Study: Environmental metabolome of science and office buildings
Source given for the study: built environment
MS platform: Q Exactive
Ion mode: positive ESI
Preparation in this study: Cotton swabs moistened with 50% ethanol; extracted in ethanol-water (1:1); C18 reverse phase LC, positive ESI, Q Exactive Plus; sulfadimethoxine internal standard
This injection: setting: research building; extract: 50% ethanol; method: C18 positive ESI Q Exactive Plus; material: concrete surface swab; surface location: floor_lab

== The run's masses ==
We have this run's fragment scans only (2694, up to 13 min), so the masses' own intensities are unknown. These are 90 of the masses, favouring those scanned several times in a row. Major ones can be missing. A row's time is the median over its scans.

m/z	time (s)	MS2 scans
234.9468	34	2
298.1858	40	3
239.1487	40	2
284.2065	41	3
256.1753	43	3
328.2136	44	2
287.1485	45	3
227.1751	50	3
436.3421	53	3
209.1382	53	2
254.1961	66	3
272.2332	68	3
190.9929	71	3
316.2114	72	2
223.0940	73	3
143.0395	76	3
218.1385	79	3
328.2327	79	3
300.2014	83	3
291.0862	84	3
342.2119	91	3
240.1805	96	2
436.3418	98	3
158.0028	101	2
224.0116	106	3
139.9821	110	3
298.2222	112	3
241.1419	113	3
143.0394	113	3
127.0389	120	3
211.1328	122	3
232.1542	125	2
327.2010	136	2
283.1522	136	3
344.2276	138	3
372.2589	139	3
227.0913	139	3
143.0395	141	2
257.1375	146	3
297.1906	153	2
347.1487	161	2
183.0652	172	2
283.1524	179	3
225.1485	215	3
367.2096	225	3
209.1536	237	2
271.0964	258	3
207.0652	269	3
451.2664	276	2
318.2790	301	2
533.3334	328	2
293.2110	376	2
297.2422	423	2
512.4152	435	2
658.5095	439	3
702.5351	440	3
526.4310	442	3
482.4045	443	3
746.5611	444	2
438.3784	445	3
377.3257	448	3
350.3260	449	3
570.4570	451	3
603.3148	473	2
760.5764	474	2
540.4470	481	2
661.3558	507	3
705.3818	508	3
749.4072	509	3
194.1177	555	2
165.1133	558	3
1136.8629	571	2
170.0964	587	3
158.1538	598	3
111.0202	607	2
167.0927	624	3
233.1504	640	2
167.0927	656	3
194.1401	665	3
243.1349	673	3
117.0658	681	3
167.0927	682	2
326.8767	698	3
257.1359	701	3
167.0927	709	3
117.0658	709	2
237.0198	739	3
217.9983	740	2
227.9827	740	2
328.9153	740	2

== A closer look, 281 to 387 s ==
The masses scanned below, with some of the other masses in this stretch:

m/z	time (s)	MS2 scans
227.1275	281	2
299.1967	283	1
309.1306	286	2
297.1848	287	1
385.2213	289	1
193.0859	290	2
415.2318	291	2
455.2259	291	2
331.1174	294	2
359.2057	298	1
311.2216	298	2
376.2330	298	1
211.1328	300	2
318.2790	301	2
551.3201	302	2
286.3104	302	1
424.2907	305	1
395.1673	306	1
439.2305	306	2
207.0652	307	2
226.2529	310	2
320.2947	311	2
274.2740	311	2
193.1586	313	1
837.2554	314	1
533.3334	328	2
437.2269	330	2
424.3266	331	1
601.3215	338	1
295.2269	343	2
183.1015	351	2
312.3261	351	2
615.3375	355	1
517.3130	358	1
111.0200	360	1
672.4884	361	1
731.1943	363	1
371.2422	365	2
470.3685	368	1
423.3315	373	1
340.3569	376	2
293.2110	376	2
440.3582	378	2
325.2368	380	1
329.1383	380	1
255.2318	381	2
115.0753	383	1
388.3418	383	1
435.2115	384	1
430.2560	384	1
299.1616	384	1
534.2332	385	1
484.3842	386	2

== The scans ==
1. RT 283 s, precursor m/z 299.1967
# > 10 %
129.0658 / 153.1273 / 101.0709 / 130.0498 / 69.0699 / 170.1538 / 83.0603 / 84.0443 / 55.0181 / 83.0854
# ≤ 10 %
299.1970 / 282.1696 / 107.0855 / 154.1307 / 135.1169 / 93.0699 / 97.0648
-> Ion C15H27N2O4+, likely [M+H]+ of C15H26N2O4; structure open.

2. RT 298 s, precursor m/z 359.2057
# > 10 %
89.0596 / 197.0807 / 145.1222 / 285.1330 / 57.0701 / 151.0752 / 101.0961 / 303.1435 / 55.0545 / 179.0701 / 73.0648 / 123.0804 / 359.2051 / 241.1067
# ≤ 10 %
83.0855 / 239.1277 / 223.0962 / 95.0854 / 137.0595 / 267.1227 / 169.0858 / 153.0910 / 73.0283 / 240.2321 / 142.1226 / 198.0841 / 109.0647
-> Ion C18H31O7+, likely [M+H]+ of C18H30O7; structure open.

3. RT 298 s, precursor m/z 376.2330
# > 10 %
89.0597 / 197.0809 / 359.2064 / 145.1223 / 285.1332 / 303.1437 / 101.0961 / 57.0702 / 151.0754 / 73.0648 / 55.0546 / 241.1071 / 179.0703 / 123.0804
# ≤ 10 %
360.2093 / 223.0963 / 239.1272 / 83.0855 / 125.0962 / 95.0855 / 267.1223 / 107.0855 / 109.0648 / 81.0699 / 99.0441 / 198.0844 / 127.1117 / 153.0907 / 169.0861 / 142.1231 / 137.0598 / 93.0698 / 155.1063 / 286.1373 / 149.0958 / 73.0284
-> Comes out with scan 2, and the two masses fit one molecule, C18H30O7, as [M+H]+ there and [M+NH4]+ here. So this ion is probably C18H34NO7+.

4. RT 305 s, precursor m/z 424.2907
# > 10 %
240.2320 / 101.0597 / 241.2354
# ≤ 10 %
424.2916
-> Small ions: 101.0597 C5H9O2+. Formula candidates: C20H42NO8+ 0.35.

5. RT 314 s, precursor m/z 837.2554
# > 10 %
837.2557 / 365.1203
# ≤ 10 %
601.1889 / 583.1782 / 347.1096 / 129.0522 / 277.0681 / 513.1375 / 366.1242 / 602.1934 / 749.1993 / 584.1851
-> Assigned product ions: 601.1889 C28H34NaO13+, 583.1782 C28H32NaO12+, 365.1203 C16H22NaO8+. Ion C40H46NaO18+, likely [M+Na]+ of C40H46O18; structure open.
Chance of each structure for C40H46O18 [M+Na]+:
- O=C(OCCOCCO)c1ccccc1C(=O)OCCOCCOC(=O)c1ccccc1C(=O)OCCOCCOC(=O)c1ccccc1C(=O)OCCOCCO (in silico) 14%
- COCC(O)COC(=O)c1ccccc1C(=O)OCCOCCOC(=O)c1ccccc1C(=O)OCCOCCOC(=O)c1ccccc1C(=O)OCC(O)COC (in silico) 4%
- none of these 82%

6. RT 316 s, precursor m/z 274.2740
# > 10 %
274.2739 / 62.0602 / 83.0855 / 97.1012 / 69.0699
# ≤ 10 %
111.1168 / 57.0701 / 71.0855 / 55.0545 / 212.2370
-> Ion C16H36NO2+, likely [M+H]+ of C16H35NO2; structure open.
Chance of each structure for C16H35NO2 [M+H]+:
- 2-(2-hydroxyethylamino)tetradecan-1-ol, CCCCCCCCCCCCC(CO)NCCO 10%
- none of these 90%

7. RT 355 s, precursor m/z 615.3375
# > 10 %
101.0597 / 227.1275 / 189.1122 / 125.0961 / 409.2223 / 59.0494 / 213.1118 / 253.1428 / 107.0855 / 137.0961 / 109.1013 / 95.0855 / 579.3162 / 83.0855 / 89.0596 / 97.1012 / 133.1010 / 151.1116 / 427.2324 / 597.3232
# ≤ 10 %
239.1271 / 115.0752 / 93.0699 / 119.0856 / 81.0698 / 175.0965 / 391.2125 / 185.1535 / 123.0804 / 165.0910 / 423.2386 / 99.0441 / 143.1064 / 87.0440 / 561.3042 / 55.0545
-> Ion C31H51O12+, likely [M+H]+ of C31H50O12; structure open.

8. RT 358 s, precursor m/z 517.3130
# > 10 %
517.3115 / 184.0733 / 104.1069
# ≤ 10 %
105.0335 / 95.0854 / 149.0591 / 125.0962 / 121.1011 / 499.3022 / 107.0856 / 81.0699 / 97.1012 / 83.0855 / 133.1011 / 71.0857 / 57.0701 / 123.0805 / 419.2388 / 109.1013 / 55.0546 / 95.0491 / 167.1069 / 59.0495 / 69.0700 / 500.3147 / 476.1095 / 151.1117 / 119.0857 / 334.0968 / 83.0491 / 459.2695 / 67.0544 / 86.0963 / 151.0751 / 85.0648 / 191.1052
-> Mass differences fit H2O to 499.3022. Small ions: 125.0962 C8H13O+, 121.1011 C9H13+, 107.0856 C8H11+, 104.1069 C5H14NO+, 95.0854 C7H11+. Commonly read as 104.1069 (choline), though other structures fit.

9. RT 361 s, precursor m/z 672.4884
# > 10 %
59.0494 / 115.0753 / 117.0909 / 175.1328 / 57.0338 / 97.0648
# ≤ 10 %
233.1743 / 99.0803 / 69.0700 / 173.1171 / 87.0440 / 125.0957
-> Ion C33H70NO12+, likely [M+NH4]+ of C33H66O12; structure open.
Chance of each structure:
- CC(O)COC(C)COC(C)COC(C)COC(C)COC(C)COC(C)COC(C)COC(C)COC(C)COCC1CO1 as [M+NH4]+ (in silico) 15%
- CC(O)COC(C)COC(C)COCCN(CCOCC(C)OCC(C)OCC(C)O)CCOC(C)COC(C)COC(C)CO as [M+H]+ 13%
- none of these 72%

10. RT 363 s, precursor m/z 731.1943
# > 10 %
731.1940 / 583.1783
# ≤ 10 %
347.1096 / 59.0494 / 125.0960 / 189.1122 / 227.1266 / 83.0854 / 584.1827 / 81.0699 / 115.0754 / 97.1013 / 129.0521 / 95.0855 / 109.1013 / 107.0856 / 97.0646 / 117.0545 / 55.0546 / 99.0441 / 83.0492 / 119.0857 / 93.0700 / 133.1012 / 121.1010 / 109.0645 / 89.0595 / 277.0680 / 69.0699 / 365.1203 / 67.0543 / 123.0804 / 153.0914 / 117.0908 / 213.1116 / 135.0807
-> Small ions: 125.0960 C8H13O+, 115.0754 C6H11O2+, 83.0854 C6H11+, 81.0699 C6H9+, 59.0494 C3H7O+.

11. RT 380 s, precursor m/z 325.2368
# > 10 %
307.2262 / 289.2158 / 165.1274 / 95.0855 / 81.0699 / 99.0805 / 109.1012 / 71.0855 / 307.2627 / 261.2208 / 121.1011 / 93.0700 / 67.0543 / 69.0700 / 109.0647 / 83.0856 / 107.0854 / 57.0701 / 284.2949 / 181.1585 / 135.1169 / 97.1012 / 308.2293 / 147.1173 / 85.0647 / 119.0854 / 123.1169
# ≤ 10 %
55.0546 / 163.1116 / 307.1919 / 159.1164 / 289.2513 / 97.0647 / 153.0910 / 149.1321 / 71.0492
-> Ion C19H33O4+, likely [M+H]+ of C19H32O4; structure open.

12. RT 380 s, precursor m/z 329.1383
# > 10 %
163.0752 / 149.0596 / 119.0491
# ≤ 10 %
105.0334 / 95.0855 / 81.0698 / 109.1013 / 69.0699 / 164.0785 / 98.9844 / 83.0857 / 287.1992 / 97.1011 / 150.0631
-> Fragment formulas: 163.0752 C10H11O2+, 149.0596 C9H9O2+. Ion C19H21O5+, likely [M+H]+ of C19H20O5; structure open. Likely class: Benzene and substituted derivatives.

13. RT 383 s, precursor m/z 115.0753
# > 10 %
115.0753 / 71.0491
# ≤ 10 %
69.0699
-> Assigned product ions: 71.0491 C4H7O+, 69.0699 C5H9+. Composition C6H11O2+; not identified further.

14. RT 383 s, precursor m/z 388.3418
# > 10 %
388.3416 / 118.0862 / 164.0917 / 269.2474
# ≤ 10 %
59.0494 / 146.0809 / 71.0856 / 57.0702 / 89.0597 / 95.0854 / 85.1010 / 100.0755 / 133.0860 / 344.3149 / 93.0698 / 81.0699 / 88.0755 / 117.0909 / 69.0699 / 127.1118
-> Composition C22H46NO4+; not identified further. Likely class: Carboxylic acids and derivatives.

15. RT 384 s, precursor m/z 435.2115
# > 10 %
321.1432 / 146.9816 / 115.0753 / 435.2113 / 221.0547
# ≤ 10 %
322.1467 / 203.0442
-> Peaks explained: 321.1432 C12H27NaO6P+, 146.9816 C2H5NaO4P+, 115.0753 C6H11O2+. Ion C18H37NaO8P+, likely [M+Na]+ of C18H37O8P; structure open.
Chance of each structure for C18H37O8P [M+Na]+:
- bis(2-butoxyethyl) 2-(4-oxobutoxy)ethyl phosphate, CCCCOCCOP(=O)(OCCOCCCC)OCCOCCCC=O 11%
- CCCCOCCOP(=O)(OCCOCCCC)OCCOC(=O)CCC (in silico) 8%
- CCCCOCCOP(=O)(OCCOCCCC)OCCOC(=O)C(C)C (in silico) 3%
- none of these 78%

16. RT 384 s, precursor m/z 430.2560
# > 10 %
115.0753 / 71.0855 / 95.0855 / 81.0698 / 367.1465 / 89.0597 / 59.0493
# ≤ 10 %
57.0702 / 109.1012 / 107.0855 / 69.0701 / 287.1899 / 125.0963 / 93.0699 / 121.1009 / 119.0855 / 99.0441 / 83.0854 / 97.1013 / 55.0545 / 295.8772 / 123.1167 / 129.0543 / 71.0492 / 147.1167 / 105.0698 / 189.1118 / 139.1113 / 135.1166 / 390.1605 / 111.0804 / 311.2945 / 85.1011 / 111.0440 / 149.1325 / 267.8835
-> Elutes with scan 15, and together they fit one molecule, C18H37O8P, as [M+Na]+ there and [M+NH4]+ here. So this ion is probably C18H41NO8P+.

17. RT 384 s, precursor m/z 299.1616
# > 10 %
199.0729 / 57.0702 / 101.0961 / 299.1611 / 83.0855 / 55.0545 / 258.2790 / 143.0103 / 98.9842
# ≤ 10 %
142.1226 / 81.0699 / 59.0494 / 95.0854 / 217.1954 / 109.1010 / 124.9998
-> Fragments: 199.0729 C6H16O5P+, 101.0961 C6H13O+, 57.0702 C4H9+. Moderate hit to Bis(2-butoxyethyl) hydrogen phosphate, C(CC)COCCOP(=O)(O)OCCOCCCC; C12H27O6P as [M+H]+. The formula is firmer than the structure.

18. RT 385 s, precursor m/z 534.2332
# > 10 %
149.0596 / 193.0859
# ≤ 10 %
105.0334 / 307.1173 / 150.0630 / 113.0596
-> Ion C27H36NO10+, likely [M+NH4]+ of C27H32O10; structure open. Likely class: Benzene and substituted derivatives.
Chance of each structure for C27H32O10 [M+NH4]+:
- O=C(CCCC(=O)OCCOCCOC(=O)c1ccccc1)OCCOCCOC(=O)c1ccccc1 (in silico) 20%
- none of these 80%

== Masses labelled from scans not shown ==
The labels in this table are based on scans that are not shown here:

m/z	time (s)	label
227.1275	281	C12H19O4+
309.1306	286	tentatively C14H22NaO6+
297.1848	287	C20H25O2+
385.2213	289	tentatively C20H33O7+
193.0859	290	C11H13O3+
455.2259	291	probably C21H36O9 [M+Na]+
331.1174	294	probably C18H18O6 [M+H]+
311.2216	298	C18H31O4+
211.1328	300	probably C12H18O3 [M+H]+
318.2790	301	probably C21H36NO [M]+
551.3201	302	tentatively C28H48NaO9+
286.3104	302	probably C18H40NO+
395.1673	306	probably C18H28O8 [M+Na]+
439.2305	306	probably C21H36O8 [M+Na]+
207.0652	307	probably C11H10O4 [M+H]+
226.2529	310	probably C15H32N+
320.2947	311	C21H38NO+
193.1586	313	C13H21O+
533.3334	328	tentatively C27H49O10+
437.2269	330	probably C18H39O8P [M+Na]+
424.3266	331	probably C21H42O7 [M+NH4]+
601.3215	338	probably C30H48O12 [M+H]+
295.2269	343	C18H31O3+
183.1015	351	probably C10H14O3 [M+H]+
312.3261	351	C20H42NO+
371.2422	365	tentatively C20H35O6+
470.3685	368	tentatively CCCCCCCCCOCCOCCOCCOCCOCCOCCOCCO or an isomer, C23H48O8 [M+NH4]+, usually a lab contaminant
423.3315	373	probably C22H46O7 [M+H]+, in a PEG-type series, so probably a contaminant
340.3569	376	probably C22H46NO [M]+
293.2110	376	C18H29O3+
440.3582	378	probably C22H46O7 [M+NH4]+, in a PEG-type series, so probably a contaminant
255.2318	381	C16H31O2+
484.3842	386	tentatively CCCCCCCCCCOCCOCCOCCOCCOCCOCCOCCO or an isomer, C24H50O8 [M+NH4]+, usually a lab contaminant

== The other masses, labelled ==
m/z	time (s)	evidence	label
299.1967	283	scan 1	probably C15H26N2O4 [M+H]+
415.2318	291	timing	probably [M+H-H2O]+ of the molecule that gives 455.2259 (C21H36O9)
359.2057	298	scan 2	probably C18H30O7 [M+H]+
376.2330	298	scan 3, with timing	probably [M+NH4]+ of the molecule that gives 359.2057 (C18H30O7)
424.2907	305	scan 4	unlabelled
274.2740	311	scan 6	probably C16H35NO2 [M+H]+
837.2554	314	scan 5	probably C40H46O18 [M+Na]+
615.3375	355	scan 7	probably C31H50O12 [M+H]+
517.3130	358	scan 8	unlabelled
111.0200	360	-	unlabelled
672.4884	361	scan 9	probably C33H66O12 [M+NH4]+
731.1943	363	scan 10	unlabelled
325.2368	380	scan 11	probably C19H32O4 [M+H]+
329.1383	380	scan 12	probably C19H20O5 [M+H]+
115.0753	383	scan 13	C6H11O2+
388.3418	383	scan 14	C22H46NO4+
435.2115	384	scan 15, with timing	probably [M+Na]+ of the molecule that gives 430.2560 (C18H37O8P)
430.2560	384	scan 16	probably C18H37O8P [M+NH4]+
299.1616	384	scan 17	tentatively Bis(2-butoxyethyl) hydrogen phosphate or an isomer, C12H27O6P [M+H]+, usually a lab contaminant
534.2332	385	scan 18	probably C27H32O10 [M+NH4]+

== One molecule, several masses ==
- At 291 s, 2 masses probably come from one molecule, C21H36O9: 455.2259 [M+Na]+ and 415.2318 [M+H-H2O]+.
- At 298 s, 2 masses probably come from one molecule, C18H30O7: 359.2057 [M+H]+ and 376.2330 [M+NH4]+.
- At 384 s, 2 masses probably come from one molecule, C18H37O8P: 430.2560 [M+NH4]+ and 435.2115 [M+Na]+.